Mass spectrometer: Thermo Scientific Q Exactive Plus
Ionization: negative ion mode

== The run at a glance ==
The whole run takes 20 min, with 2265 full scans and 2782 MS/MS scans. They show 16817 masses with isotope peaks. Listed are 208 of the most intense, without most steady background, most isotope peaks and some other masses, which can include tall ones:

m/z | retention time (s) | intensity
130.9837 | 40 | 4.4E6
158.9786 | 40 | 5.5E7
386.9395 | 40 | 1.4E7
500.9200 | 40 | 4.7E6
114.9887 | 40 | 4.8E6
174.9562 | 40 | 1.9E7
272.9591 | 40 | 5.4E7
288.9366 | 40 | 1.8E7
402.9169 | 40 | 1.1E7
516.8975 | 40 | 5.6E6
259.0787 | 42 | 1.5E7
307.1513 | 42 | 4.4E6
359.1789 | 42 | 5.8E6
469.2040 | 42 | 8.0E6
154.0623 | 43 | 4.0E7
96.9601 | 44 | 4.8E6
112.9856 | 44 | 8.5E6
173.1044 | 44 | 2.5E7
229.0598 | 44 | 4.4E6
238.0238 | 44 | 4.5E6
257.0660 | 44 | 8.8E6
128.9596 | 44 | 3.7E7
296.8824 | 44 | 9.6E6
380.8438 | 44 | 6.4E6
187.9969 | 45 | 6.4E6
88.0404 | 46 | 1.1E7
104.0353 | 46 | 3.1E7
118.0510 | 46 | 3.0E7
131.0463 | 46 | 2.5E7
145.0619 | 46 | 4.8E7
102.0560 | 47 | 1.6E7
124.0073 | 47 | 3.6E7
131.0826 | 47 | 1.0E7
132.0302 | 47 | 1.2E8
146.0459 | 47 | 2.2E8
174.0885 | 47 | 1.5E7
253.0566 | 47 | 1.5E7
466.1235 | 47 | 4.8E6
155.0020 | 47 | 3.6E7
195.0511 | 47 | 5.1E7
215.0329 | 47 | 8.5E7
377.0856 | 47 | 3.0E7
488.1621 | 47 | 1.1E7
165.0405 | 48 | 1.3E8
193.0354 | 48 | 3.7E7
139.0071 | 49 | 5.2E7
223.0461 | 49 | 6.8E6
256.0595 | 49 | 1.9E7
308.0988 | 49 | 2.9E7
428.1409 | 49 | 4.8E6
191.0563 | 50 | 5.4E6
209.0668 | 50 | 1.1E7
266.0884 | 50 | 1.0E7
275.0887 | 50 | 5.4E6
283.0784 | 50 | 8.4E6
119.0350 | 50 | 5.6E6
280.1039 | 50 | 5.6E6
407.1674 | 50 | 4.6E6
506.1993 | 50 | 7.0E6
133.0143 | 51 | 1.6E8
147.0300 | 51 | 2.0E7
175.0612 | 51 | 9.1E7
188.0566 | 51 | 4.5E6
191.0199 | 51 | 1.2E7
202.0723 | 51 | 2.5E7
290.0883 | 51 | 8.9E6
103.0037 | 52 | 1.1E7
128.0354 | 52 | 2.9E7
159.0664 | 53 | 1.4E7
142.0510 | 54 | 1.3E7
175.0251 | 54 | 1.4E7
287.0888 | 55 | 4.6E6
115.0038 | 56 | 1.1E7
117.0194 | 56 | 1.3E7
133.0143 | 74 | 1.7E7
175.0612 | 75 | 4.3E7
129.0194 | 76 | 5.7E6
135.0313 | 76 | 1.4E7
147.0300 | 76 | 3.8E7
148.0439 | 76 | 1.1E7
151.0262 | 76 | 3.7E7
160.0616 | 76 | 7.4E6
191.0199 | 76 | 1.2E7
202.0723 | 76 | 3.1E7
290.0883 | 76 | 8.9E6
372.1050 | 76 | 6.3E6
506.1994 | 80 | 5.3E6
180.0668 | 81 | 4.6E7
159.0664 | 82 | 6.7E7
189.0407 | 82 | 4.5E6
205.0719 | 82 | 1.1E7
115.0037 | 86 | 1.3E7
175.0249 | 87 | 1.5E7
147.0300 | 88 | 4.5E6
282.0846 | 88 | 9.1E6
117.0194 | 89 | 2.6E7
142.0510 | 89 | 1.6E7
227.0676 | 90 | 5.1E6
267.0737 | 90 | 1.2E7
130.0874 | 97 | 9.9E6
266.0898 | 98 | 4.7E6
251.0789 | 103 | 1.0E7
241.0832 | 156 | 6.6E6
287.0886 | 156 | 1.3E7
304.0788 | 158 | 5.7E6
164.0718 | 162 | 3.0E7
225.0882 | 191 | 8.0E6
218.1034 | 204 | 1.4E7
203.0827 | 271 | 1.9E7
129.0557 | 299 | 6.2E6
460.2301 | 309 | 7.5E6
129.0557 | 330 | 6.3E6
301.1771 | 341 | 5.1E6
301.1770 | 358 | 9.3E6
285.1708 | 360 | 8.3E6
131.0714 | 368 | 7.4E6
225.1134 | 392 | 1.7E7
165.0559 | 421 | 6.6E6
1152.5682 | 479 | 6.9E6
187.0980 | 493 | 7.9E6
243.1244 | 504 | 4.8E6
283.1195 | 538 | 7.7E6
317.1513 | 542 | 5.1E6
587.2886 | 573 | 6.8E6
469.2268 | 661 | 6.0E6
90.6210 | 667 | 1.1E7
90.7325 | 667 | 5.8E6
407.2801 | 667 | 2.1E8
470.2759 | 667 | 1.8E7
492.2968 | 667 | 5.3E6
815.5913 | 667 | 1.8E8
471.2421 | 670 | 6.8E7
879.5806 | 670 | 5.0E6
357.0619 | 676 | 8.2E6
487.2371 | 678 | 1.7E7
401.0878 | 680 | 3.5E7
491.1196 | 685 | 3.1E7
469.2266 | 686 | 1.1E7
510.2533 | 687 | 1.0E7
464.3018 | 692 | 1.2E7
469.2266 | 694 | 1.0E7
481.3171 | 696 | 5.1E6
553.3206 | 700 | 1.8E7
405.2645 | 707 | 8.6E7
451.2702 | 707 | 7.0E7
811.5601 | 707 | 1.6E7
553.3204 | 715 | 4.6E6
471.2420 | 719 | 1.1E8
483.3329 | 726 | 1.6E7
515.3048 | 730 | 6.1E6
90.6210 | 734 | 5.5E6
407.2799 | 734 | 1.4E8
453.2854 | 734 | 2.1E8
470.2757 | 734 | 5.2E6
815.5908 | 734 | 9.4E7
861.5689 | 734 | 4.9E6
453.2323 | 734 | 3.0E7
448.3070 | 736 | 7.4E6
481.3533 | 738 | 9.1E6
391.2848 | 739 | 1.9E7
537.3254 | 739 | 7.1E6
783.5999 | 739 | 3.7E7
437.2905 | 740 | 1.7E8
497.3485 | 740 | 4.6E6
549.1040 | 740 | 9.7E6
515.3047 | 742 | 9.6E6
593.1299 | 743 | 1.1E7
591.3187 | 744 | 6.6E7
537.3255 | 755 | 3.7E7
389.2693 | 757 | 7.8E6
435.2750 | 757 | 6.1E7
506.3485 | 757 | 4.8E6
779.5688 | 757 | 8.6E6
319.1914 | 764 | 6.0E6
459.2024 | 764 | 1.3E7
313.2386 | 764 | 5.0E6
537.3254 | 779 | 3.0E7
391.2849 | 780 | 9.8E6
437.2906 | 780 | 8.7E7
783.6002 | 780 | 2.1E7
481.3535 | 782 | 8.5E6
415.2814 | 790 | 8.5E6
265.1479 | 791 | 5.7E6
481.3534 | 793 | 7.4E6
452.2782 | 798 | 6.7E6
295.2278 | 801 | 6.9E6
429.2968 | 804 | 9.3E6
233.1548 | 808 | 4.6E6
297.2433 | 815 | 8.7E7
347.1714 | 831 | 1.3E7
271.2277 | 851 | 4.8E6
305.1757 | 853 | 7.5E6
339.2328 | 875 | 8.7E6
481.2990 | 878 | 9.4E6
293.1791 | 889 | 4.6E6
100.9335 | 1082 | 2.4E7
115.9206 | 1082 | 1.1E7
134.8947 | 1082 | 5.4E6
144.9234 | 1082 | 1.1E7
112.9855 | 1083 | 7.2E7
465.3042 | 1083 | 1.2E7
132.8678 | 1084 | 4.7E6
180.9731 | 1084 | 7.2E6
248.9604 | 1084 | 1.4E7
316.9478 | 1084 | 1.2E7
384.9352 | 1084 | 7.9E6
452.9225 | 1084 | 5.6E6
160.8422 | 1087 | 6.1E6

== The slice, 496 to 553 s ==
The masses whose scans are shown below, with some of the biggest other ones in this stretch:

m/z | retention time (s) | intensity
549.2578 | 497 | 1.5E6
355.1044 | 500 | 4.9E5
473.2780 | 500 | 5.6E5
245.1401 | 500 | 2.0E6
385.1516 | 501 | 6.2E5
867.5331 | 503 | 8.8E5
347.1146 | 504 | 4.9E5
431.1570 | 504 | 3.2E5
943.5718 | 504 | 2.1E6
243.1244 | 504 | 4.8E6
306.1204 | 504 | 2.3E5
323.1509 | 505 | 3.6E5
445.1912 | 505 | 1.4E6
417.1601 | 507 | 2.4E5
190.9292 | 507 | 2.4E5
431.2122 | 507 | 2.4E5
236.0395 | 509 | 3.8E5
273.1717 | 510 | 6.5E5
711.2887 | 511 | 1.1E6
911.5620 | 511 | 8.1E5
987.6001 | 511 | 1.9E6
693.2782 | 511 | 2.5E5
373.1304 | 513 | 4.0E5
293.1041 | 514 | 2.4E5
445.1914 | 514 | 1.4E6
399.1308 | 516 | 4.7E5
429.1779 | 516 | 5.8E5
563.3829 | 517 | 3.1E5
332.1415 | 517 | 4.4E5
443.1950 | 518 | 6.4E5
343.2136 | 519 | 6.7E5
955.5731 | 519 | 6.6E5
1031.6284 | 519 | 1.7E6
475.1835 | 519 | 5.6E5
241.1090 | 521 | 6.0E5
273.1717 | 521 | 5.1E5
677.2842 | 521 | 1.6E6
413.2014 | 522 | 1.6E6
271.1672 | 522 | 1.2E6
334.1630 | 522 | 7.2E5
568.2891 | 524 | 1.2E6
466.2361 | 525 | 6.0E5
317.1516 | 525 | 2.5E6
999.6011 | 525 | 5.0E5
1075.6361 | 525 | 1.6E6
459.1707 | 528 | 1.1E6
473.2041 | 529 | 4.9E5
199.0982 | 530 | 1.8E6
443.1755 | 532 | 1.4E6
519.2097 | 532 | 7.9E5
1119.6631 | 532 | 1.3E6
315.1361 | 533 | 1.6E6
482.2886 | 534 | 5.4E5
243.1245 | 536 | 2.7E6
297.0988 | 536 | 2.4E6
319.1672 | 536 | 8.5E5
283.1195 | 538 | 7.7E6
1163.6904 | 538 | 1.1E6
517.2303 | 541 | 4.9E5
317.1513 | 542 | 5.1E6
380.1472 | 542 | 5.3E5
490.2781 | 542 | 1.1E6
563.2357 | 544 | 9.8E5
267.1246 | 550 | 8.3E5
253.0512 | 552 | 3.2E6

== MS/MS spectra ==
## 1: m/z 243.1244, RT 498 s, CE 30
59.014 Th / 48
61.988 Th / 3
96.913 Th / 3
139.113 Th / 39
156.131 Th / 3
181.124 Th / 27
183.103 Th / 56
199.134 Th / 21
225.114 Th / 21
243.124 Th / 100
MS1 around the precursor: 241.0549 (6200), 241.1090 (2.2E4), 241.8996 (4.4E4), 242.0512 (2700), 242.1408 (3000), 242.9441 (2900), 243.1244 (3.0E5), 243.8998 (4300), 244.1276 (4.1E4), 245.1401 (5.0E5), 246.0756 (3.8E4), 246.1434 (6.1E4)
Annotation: Ion formula C12H19O5-; adduct and structure open. (p = 1.00).
Peaks:
m/z 243.124 precursor
m/z 225.114 C12H17O4- loss of H2O
m/z 199.134 C11H19O3- loss of CO2
m/z 183.103 C10H15O3- loss of C2H4O2
m/z 181.124 C11H17O2- loss of CH2O3
m/z 139.113 C9H15O-
m/z 59.014 C2H3O2-

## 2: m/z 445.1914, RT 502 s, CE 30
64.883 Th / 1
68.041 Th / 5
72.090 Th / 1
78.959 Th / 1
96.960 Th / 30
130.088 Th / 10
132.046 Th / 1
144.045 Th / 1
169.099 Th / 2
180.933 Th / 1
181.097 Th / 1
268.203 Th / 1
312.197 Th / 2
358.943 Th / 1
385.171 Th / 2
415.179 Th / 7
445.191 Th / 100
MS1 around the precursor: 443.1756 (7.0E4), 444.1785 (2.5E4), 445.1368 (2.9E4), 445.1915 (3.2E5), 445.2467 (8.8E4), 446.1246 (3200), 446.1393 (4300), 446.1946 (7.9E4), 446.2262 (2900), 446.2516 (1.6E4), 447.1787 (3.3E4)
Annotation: Ranked ion formulas (unconfirmed): C22H29N4O4S-, score 0.50. Top candidate: [M-H]- of C22H30N4O4S. Under C22H29N4O4S-: assigned product ions: 385.171 C20H25N4O2S-, 312.197 C20H26NO2-, 169.099 C8H13N2O2-, 144.045 C9H6NO-, 132.046 C8H6NO-, 130.088 C6H12NO2-, 96.960 HO4S-. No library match.

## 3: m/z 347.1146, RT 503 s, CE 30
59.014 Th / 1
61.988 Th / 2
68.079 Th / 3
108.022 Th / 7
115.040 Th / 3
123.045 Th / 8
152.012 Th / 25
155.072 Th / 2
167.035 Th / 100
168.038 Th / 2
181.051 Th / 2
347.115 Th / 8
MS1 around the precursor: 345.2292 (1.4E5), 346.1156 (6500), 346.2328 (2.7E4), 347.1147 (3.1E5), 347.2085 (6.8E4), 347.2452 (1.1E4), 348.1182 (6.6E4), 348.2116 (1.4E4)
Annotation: C18H19O7-; most likely C18H20O7 as [M-H]-. No structure assigned. (p = 0.98).
Peaks:
m/z 347.115 precursor
m/z 167.035 C8H7O4-
m/z 152.012 C7H4O4-•
m/z 123.045 C7H7O2-

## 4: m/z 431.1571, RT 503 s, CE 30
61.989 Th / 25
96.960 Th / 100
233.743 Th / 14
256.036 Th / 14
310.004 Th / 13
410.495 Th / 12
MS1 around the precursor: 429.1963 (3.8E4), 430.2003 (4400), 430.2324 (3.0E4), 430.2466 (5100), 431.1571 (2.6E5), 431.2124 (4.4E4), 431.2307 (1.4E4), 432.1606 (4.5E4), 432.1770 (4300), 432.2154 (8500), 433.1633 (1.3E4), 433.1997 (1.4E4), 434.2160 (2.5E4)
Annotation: Best ion formula, uncertain: C19H27O11-. This ion alone may not settle the call.

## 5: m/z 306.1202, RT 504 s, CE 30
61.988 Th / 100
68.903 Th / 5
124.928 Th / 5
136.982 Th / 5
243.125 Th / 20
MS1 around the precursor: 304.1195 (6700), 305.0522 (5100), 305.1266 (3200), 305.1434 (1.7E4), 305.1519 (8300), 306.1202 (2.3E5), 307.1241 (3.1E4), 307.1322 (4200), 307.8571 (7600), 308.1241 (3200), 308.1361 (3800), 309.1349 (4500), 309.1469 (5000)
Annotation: Ranked ion formulas (unconfirmed): C12H20NO8-, score 0.28. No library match.

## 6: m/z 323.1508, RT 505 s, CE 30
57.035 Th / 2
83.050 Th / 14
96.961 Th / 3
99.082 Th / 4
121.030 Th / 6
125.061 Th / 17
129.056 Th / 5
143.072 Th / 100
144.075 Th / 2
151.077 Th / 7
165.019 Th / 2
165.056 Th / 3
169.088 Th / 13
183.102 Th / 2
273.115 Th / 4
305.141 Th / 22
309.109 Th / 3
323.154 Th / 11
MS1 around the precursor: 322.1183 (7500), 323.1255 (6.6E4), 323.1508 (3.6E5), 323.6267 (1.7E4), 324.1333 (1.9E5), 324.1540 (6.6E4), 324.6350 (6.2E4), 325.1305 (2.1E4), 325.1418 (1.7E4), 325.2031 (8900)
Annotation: C17H23O6-; most likely C17H24O6 as [M-H]-. No structure assigned. (p = 0.99).
Possible structures for C17H24O6 [M-H]- (probability):
COc1cc(CCC(O)CC(=O)CCCCC(=O)O)ccc1O (in silico) (0.11)
none of these (0.89)
Peaks:
m/z 169.088 C9H13O3-
m/z 151.077 C9H11O2-
m/z 143.072 C7H11O3-
m/z 129.056 C6H9O3-
m/z 125.061 C7H9O2-
m/z 121.030 C7H5O2-
m/z 99.082 C6H11O-
m/z 83.050 C5H7O-

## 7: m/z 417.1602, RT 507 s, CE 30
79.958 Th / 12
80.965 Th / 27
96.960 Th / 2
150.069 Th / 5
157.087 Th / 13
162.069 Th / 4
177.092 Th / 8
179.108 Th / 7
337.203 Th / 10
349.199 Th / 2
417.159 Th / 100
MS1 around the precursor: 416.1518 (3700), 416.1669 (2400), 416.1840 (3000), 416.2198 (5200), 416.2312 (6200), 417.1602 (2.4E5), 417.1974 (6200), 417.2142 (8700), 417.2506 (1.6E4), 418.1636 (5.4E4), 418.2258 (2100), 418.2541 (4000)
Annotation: C19H29O8S-; most likely C19H30O8S as [M-H]-. No structure assigned. (p = 0.89).
Peaks:
m/z 417.159 precursor
m/z 337.203 C19H29O5- loss of SO3
m/z 179.108 C11H15O2-
m/z 177.092 C11H13O2-
m/z 162.069 C10H10O2-•
m/z 157.087 C8H13O3-
m/z 150.069 C9H10O2-•
m/z 96.960 HO4S-
m/z 80.965 HO3S-

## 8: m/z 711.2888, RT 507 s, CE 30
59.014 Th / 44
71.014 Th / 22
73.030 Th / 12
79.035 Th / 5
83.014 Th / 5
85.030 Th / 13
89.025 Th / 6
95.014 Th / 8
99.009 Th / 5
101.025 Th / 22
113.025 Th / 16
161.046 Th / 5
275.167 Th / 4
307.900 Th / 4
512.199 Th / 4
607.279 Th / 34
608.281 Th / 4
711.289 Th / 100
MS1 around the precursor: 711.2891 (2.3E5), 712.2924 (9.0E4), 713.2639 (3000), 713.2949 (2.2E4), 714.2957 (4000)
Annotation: Ranked ion formulas (unconfirmed): C35H43N4O12-, score 0.18. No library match.

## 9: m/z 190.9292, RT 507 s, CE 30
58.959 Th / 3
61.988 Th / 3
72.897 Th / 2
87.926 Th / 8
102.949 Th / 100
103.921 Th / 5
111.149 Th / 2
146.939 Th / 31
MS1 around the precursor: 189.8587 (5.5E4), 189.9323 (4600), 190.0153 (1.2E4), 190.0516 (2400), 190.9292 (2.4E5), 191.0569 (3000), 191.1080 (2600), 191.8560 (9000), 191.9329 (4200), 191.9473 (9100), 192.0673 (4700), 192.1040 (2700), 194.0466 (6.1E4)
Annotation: Reads as inorganic or metal-containing ion. (p = 0.80)

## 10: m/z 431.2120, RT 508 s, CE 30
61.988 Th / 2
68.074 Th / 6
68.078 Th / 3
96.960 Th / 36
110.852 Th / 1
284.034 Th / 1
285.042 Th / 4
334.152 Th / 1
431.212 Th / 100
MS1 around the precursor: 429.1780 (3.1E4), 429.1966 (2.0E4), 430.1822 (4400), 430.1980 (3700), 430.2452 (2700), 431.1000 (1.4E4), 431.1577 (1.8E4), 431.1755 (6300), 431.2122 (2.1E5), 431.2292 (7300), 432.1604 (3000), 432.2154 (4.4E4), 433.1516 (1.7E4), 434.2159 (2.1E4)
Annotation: Best ion formula, uncertain: C21H35O7S-. A better scan would help confirm this. (p = 0.70).
Peaks:
m/z 431.212 precursor
m/z 96.960 HO4S-

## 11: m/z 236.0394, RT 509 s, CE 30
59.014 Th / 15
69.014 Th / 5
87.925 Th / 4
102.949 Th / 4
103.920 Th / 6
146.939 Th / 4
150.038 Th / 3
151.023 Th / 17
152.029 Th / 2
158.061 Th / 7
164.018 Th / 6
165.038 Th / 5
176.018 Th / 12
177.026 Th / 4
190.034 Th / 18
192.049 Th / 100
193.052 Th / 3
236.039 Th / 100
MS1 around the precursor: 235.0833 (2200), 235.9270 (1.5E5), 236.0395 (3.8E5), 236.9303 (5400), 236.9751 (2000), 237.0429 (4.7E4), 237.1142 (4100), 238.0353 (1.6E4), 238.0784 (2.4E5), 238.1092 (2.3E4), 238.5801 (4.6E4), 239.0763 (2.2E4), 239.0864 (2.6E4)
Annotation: Ion formula C11H10NO3S-; adduct and structure open. (p = 0.99).
Peaks:
m/z 236.039 precursor
m/z 192.049 C10H10NOS- loss of CO2
m/z 190.034 C10H8NOS- loss of CH2O2
m/z 176.018 C9H6NOS- loss of C2H4O2
m/z 165.038 C9H9OS- loss of C2HNO2
m/z 164.018 C8H6NOS- loss of C3H4O2
m/z 158.061 C10H8NO- loss of CH2O2S
m/z 151.023 C8H7OS- loss of C3H3NO2
m/z 59.014 C2H3O2-

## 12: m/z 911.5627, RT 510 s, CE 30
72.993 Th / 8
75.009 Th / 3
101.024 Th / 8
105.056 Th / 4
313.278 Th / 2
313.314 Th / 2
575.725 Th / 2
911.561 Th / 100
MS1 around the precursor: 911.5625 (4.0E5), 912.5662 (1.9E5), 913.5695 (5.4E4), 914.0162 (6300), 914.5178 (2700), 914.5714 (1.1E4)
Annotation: No formula scored well. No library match.

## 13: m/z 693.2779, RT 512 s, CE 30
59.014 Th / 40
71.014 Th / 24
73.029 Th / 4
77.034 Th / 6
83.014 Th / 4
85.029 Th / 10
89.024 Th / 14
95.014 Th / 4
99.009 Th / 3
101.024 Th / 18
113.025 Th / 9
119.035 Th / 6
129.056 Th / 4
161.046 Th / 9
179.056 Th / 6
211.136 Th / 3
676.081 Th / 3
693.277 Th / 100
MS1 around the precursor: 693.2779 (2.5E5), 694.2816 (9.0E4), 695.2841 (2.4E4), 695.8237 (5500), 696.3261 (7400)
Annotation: Best ion formula, uncertain: C34H45O15-. (p = 0.78).
Possible structures (probability):
Nomilin glucoside, CC(=O)OC1CC(=O)OC(C)(C)C2CC(=O)C3(C)C(CCC(C)(C(OC4OC(CO)C(O)C(O)C4O)c4ccoc4)C34OC4C(=O)O)C12C as [M-H]- (0.39)
COC(=O)C1(C)C(C2(C)C=CC(=O)C(C)(C)C2COC2OC(CO)C(O)C(O)C2O)CCC2(C)C(c3ccoc3)OC(=O)C3OC321 as [M+HCOO]- (0.04)
none of these (0.57)
Peaks:
m/z 693.277 precursor
m/z 179.056 C6H11O6-
m/z 161.046 C6H9O5-
m/z 129.056 C6H9O3-
m/z 119.035 C4H7O4-
m/z 113.025 C5H5O3-
m/z 101.024 C4H5O3-
m/z 99.009 C4H3O3-
m/z 95.014 C5H3O2-
m/z 89.024 C3H5O3-
m/z 85.029 C4H5O2-
m/z 83.014 C4H3O2-
m/z 73.029 C3H5O2-
m/z 71.014 C3H3O2-
m/z 59.014 C2H3O2-

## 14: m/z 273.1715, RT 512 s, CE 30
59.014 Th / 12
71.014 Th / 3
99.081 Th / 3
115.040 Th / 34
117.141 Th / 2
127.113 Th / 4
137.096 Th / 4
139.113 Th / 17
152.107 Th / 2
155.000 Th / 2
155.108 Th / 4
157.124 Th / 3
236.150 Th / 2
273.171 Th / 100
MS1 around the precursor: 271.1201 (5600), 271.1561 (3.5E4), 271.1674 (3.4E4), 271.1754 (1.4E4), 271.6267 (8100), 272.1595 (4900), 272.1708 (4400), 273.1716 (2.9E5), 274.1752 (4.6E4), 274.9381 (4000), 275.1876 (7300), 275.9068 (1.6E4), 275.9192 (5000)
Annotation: A weak lead: FA 14:1;O3, C14H26O5, [M-H]-. (p = 0.65).
Peaks:
m/z 273.171 precursor
m/z 157.124 C9H17O2-
m/z 155.108 C9H15O2-
m/z 139.113 C9H15O-
m/z 137.096 C9H13O-
m/z 127.113 C8H15O-
m/z 115.040 C5H7O3-
m/z 99.081 C6H11O-
m/z 71.014 C3H3O2-
m/z 59.014 C2H3O2-

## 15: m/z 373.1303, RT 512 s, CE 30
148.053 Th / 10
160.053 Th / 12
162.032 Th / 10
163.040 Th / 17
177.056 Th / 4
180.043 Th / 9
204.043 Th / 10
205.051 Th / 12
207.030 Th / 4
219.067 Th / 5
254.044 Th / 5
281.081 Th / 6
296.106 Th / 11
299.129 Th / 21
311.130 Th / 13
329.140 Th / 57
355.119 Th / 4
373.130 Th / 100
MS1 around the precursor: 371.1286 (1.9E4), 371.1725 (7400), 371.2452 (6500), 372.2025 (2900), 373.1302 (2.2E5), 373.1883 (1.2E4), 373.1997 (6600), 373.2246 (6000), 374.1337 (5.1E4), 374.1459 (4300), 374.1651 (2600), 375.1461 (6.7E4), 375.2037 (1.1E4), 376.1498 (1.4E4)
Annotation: C20H21O7-; most likely C20H22O7 as [M-H]-. No structure assigned. (p = 1.00).
Possible structures for C20H22O7 [M-H]- (probability):
Nortrachelogenin, COc1cc(CC2COC(=O)C2(O)Cc2ccc(O)c(OC)c2)ccc1O (0.15)
isohydroxymatairesinol, COc1cc(CC2C(=O)OC(c3ccc(O)c(OC)c3)C2CO)ccc1O (0.04)
none of these (0.81)
Peaks:
m/z 373.130 precursor
m/z 355.119 C20H19O6- loss of H2O
m/z 329.140 C19H21O5- loss of CO2
m/z 299.129 C18H19O4- loss of C2H2O3
m/z 296.106 C18H16O4-•
m/z 281.081 C17H13O4- loss of C3H8O3
m/z 219.067 C12H11O4-
m/z 207.030 C10H7O5-
m/z 205.051 C11H9O4-
m/z 204.043 C11H8O4-•
m/z 180.043 C9H8O4-•
m/z 177.056 C10H9O3-
m/z 163.040 C9H7O3-
m/z 162.032 C9H6O3-•
m/z 160.053 C10H8O2-•
m/z 148.053 C9H8O2-•

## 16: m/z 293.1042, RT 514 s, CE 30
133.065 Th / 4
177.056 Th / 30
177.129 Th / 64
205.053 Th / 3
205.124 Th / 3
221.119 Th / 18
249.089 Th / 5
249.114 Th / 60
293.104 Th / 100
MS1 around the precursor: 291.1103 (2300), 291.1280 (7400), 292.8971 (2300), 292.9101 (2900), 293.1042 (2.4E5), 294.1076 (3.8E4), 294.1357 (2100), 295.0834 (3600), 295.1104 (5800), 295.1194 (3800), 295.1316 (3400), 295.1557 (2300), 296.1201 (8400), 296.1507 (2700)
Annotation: C15H17O6-; most likely C15H18O6 as [M-H]-. No structure assigned. (p = 0.85).
Peaks:
m/z 293.104 precursor
m/z 249.114 C14H17O4- loss of CO2
m/z 221.119 C13H17O3- loss of C2O3
m/z 205.124 C13H17O2- loss of C2O4
m/z 177.129 C12H17O-
m/z 177.056 C10H9O3-
m/z 133.065 C9H9O-

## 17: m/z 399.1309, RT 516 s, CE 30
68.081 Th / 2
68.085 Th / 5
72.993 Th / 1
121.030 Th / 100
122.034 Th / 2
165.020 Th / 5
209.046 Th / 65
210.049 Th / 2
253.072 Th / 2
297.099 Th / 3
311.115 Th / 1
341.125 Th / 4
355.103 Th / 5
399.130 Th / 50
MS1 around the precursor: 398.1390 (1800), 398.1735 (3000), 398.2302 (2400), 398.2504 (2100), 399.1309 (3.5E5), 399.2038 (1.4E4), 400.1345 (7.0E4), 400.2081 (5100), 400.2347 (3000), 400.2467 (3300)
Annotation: C18H23O10-; most likely C18H24O10 as [M-H]-. No structure assigned. (p = 0.96). Class: Benzene and substituted derivatives.
Possible structures for C18H24O10 [M-H]- (probability):
O=C(O)COCCOCCOCCOC(=O)c1ccc(C(=O)OCCO)cc1 (in silico) (0.17)
none of these (0.83)
Peaks:
m/z 399.130 precursor
m/z 355.103 C16H19O9- loss of C2H4O
m/z 341.125 C16H21O8- loss of C2H2O2
m/z 209.046 C10H9O5-
m/z 165.020 C8H5O4-
m/z 121.030 C7H5O2-

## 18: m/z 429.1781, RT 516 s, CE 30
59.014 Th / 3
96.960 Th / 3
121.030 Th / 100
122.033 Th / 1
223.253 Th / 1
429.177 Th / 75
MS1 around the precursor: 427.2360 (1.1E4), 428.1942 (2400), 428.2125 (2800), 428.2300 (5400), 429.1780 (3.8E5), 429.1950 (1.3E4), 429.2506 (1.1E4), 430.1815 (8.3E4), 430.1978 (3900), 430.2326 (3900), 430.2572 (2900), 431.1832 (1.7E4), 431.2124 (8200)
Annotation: C20H29O10-; most likely C20H30O10 as [M-H]-. No structure assigned. (p = 0.97). Class: Benzene and substituted derivatives.
Possible structures for C20H30O10 [M-H]- (probability):
O=C(O)c1ccc(C(=O)OCCOCCOCCOCCOCCOCCO)cc1 (in silico) (0.15)
O=C(O)c1cccc(C(=O)OCCOCCOCCOCCOCCOCCO)c1 (in silico) (0.03)
none of these (0.82)
Peaks:
m/z 429.177 precursor
m/z 121.030 C7H5O2-

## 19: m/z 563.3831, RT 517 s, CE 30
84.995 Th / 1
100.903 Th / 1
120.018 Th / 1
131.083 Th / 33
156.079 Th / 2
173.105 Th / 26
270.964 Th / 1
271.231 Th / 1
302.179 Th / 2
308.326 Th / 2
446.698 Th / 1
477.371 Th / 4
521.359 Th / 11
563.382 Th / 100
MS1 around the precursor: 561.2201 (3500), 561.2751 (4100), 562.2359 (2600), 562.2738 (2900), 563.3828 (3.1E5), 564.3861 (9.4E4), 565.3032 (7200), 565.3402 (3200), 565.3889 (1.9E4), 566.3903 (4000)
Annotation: [M-H]- of C30H52N4O6; probably Arg-CA, CC(CCC(=O)NC(CCCNC(=N)N)C(=O)O)C1CCC2C3C(O)CC4CC(O)CCC4(C)C3CC(O)C12C or a near isomer. (p = 0.90). Class: Steroids and steroid derivatives.
Peaks:
m/z 563.382 precursor
m/z 521.359 C29H49N2O6- loss of CH2N2
m/z 477.371 C28H49N2O4- loss of C2H2N2O2
m/z 173.105 C6H13N4O2-
m/z 131.083 C5H11N2O2-

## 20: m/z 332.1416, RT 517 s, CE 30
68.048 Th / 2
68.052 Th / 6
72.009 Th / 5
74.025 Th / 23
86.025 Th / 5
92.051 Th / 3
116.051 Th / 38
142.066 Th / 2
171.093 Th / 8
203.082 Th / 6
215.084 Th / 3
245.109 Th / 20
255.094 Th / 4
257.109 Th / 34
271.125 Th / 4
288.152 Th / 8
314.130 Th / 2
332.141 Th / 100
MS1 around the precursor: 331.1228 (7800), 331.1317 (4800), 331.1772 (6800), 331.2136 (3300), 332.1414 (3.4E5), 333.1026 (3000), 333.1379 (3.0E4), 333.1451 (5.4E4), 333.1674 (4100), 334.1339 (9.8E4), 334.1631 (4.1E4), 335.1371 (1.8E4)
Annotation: [M-H]- of C20H19N3O2; a weak lead is NC(Cc1c(Cc2c[nH]c3ccccc23)[nH]c2ccccc12)C(=O)O or something close to it. (p = 0.51). Class: Indoles and derivatives.
Possible structures for C20H19N3O2 [M-H]- (probability):
NC(Cc1c(Cc2c[nH]c3ccccc23)[nH]c2ccccc12)C(=O)O (0.39)
none of these (0.61)
Peaks:
m/z 332.141 precursor
m/z 314.130 C20H16N3O- loss of H2O
m/z 271.125 C19H15N2- loss of CH3NO2
m/z 257.109 C18H13N2- loss of C2H5NO2
m/z 245.109 C17H13N2- loss of C3H5NO2
m/z 203.082 C11H11N2O2-
m/z 171.093 C11H11N2-
m/z 142.066 C10H8N-
m/z 116.051 C8H6N-
m/z 92.051 C6H6N-
m/z 86.025 C3H4NO2-
m/z 74.025 C2H4NO2-
m/z 72.009 C2H2NO2-

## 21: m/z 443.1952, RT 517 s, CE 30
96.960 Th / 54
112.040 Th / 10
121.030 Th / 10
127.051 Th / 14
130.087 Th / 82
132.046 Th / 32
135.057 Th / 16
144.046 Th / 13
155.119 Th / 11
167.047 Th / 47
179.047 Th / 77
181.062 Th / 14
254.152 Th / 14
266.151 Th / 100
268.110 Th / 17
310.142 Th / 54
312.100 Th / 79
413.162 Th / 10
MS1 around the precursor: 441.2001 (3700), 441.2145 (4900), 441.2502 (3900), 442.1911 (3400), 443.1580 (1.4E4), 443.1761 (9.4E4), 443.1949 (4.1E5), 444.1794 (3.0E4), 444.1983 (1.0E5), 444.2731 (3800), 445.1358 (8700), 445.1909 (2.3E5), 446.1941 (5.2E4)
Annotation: Ranked ion formulas (unconfirmed): C21H32ClN2O6-, score 0.16. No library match.

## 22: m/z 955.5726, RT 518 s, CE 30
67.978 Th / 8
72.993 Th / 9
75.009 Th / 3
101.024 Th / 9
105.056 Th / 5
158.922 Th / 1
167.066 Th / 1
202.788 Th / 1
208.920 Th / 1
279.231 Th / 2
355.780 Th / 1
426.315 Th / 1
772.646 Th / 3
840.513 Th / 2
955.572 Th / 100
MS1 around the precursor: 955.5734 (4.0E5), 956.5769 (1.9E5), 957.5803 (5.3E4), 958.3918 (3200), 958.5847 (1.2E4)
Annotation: No formula scored well. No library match.

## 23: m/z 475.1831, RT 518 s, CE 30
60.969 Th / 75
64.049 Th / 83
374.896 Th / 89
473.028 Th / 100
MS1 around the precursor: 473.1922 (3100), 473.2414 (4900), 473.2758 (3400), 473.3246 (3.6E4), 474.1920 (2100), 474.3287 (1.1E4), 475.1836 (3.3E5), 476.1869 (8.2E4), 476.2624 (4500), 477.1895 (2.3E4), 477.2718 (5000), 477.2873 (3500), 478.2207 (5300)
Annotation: Ion formula C21H31O12-; adduct and structure open. This ion alone may not settle the call. Some main peaks are unassigned, so the spectrum may be mixed.

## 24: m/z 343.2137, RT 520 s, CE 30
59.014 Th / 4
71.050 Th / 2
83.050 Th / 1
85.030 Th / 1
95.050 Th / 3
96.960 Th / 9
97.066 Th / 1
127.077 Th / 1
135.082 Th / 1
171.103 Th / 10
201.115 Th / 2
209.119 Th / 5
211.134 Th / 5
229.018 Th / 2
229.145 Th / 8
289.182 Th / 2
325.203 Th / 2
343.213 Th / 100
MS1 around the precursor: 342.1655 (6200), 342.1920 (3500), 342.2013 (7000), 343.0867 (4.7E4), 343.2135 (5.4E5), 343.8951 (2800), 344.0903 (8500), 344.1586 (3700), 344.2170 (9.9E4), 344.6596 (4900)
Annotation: Best ion formula, uncertain: C18H31O6-. (p = 0.83). Class: Fatty Acyls.
Peaks:
m/z 343.213 precursor
m/z 325.203 C18H29O5- loss of H2O
m/z 289.182 C18H25O3- loss of 3 H2O
m/z 229.145 C12H21O4-
m/z 211.134 C12H19O3-
m/z 209.119 C12H17O3-
m/z 171.103 C9H15O3-
m/z 135.082 C9H11O-
m/z 127.077 C7H11O2-
m/z 97.066 C6H9O-
m/z 95.050 C6H7O-
m/z 85.030 C4H5O2-
m/z 83.050 C5H7O-
m/z 71.050 C4H7O-
m/z 59.014 C2H3O2-

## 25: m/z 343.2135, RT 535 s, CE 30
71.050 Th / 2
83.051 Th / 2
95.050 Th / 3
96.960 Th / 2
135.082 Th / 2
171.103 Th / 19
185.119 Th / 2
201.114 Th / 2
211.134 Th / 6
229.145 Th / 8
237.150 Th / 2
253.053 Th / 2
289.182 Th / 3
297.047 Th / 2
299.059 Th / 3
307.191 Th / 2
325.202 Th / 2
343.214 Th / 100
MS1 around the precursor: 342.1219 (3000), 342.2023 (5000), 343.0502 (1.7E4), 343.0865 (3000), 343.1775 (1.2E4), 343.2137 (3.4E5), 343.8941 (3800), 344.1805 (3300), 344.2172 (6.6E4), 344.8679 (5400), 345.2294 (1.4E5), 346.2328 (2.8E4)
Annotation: Ion formula C18H31O6-; adduct and structure open. (p = 1.00). Class: Fatty Acyls.
Peaks:
m/z 343.214 precursor
m/z 325.202 C18H29O5- loss of H2O
m/z 307.191 C18H27O4- loss of 2 H2O
m/z 237.150 C14H21O3-
m/z 229.145 C12H21O4-
m/z 211.134 C12H19O3-
m/z 201.114 C10H17O4-
m/z 185.119 C10H17O3-
m/z 171.103 C9H15O3-
m/z 135.082 C9H11O-
m/z 95.050 C6H7O-
m/z 83.051 C5H7O-
m/z 71.050 C4H7O-

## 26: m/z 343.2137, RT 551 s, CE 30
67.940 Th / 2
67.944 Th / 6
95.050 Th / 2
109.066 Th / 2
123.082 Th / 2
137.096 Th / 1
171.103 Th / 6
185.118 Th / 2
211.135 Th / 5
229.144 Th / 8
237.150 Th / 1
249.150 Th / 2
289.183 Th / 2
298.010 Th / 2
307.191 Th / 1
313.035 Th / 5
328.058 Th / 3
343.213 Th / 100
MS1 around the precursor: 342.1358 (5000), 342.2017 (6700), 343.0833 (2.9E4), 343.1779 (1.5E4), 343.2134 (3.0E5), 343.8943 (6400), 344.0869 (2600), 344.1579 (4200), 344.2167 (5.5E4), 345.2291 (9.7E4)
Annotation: Best ion formula, uncertain: C18H31O6-. (p = 0.59).
Peaks:
m/z 343.213 precursor
m/z 307.191 C18H27O4- loss of 2 H2O
m/z 249.150 C15H21O3-
m/z 237.150 C14H21O3-
m/z 229.144 C12H21O4-
m/z 211.135 C12H19O3-
m/z 185.118 C10H17O3-
m/z 171.103 C9H15O3-
m/z 137.096 C9H13O-
m/z 123.082 C8H11O-
m/z 109.066 C7H9O-
m/z 95.050 C6H7O-

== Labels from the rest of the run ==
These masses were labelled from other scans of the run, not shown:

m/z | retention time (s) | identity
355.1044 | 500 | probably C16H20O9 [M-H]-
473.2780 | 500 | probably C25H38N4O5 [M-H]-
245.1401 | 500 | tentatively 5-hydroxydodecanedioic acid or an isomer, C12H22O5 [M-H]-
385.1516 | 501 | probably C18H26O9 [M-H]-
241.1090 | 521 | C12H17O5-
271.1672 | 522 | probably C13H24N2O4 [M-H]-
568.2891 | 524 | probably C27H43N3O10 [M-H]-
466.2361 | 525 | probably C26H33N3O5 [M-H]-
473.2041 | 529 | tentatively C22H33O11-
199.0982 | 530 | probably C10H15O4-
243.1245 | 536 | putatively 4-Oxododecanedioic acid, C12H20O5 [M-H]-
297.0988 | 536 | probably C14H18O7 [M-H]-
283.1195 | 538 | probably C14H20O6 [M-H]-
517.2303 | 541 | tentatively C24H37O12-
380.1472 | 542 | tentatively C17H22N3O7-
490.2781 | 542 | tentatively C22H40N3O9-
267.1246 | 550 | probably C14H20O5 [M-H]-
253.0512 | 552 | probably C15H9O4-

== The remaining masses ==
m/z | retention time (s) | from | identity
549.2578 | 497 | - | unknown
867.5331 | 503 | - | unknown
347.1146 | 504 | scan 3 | probably C18H20O7 [M-H]-
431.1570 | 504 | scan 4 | tentatively C19H27O11-
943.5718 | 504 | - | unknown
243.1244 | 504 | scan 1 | C12H19O5-
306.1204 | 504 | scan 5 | unknown
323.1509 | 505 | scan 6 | probably C17H24O6 [M-H]-
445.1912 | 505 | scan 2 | unknown
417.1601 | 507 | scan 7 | probably C19H30O8S [M-H]-
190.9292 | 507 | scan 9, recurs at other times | probably an inorganic or metal-containing ion (perhaps background, or a peak's tail)
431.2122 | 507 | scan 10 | tentatively C21H35O7S-
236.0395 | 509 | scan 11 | C11H10NO3S-
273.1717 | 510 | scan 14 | tentatively FA 14:1;O3, C14H26O5 [M-H]-
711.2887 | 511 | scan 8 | unknown
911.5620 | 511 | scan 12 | unknown
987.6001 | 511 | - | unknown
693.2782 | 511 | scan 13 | tentatively C34H45O15-
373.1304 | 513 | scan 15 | probably C20H22O7 [M-H]-
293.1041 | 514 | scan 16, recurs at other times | probably C15H18O6 [M-H]- (perhaps background, or a peak's tail)
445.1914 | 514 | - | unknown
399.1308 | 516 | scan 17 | probably C18H24O10 [M-H]-
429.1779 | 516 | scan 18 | probably C20H30O10 [M-H]-
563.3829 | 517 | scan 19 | likely Arg-CA or an isomer, C30H52N4O6 [M-H]-
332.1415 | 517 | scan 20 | tentatively NC(Cc1c(Cc2c[nH]c3ccccc23)[nH]c2ccccc12)C(=O)O or an isomer, C20H19N3O2 [M-H]-
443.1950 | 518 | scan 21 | unknown
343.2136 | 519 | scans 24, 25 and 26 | tentatively C18H31O6-
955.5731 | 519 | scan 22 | unknown
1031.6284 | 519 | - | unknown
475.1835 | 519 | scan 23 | probably C21H31O12- (the spectrum may be mixed)
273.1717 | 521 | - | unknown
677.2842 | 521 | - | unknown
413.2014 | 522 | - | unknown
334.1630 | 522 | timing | probably [M+NO3]- of the molecule that gives 271.1672 (C13H24N2O4)
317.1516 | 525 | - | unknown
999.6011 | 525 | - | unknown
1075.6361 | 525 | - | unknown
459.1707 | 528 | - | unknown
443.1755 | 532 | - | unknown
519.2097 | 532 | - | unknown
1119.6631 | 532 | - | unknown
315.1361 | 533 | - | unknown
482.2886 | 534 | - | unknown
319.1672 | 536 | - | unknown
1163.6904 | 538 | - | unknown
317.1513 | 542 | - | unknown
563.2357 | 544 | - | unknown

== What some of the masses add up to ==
- At 522 s, 2 masses probably come from one molecule, C13H24N2O4: 271.1672 [M-H]- and 334.1630 [M+NO3]-.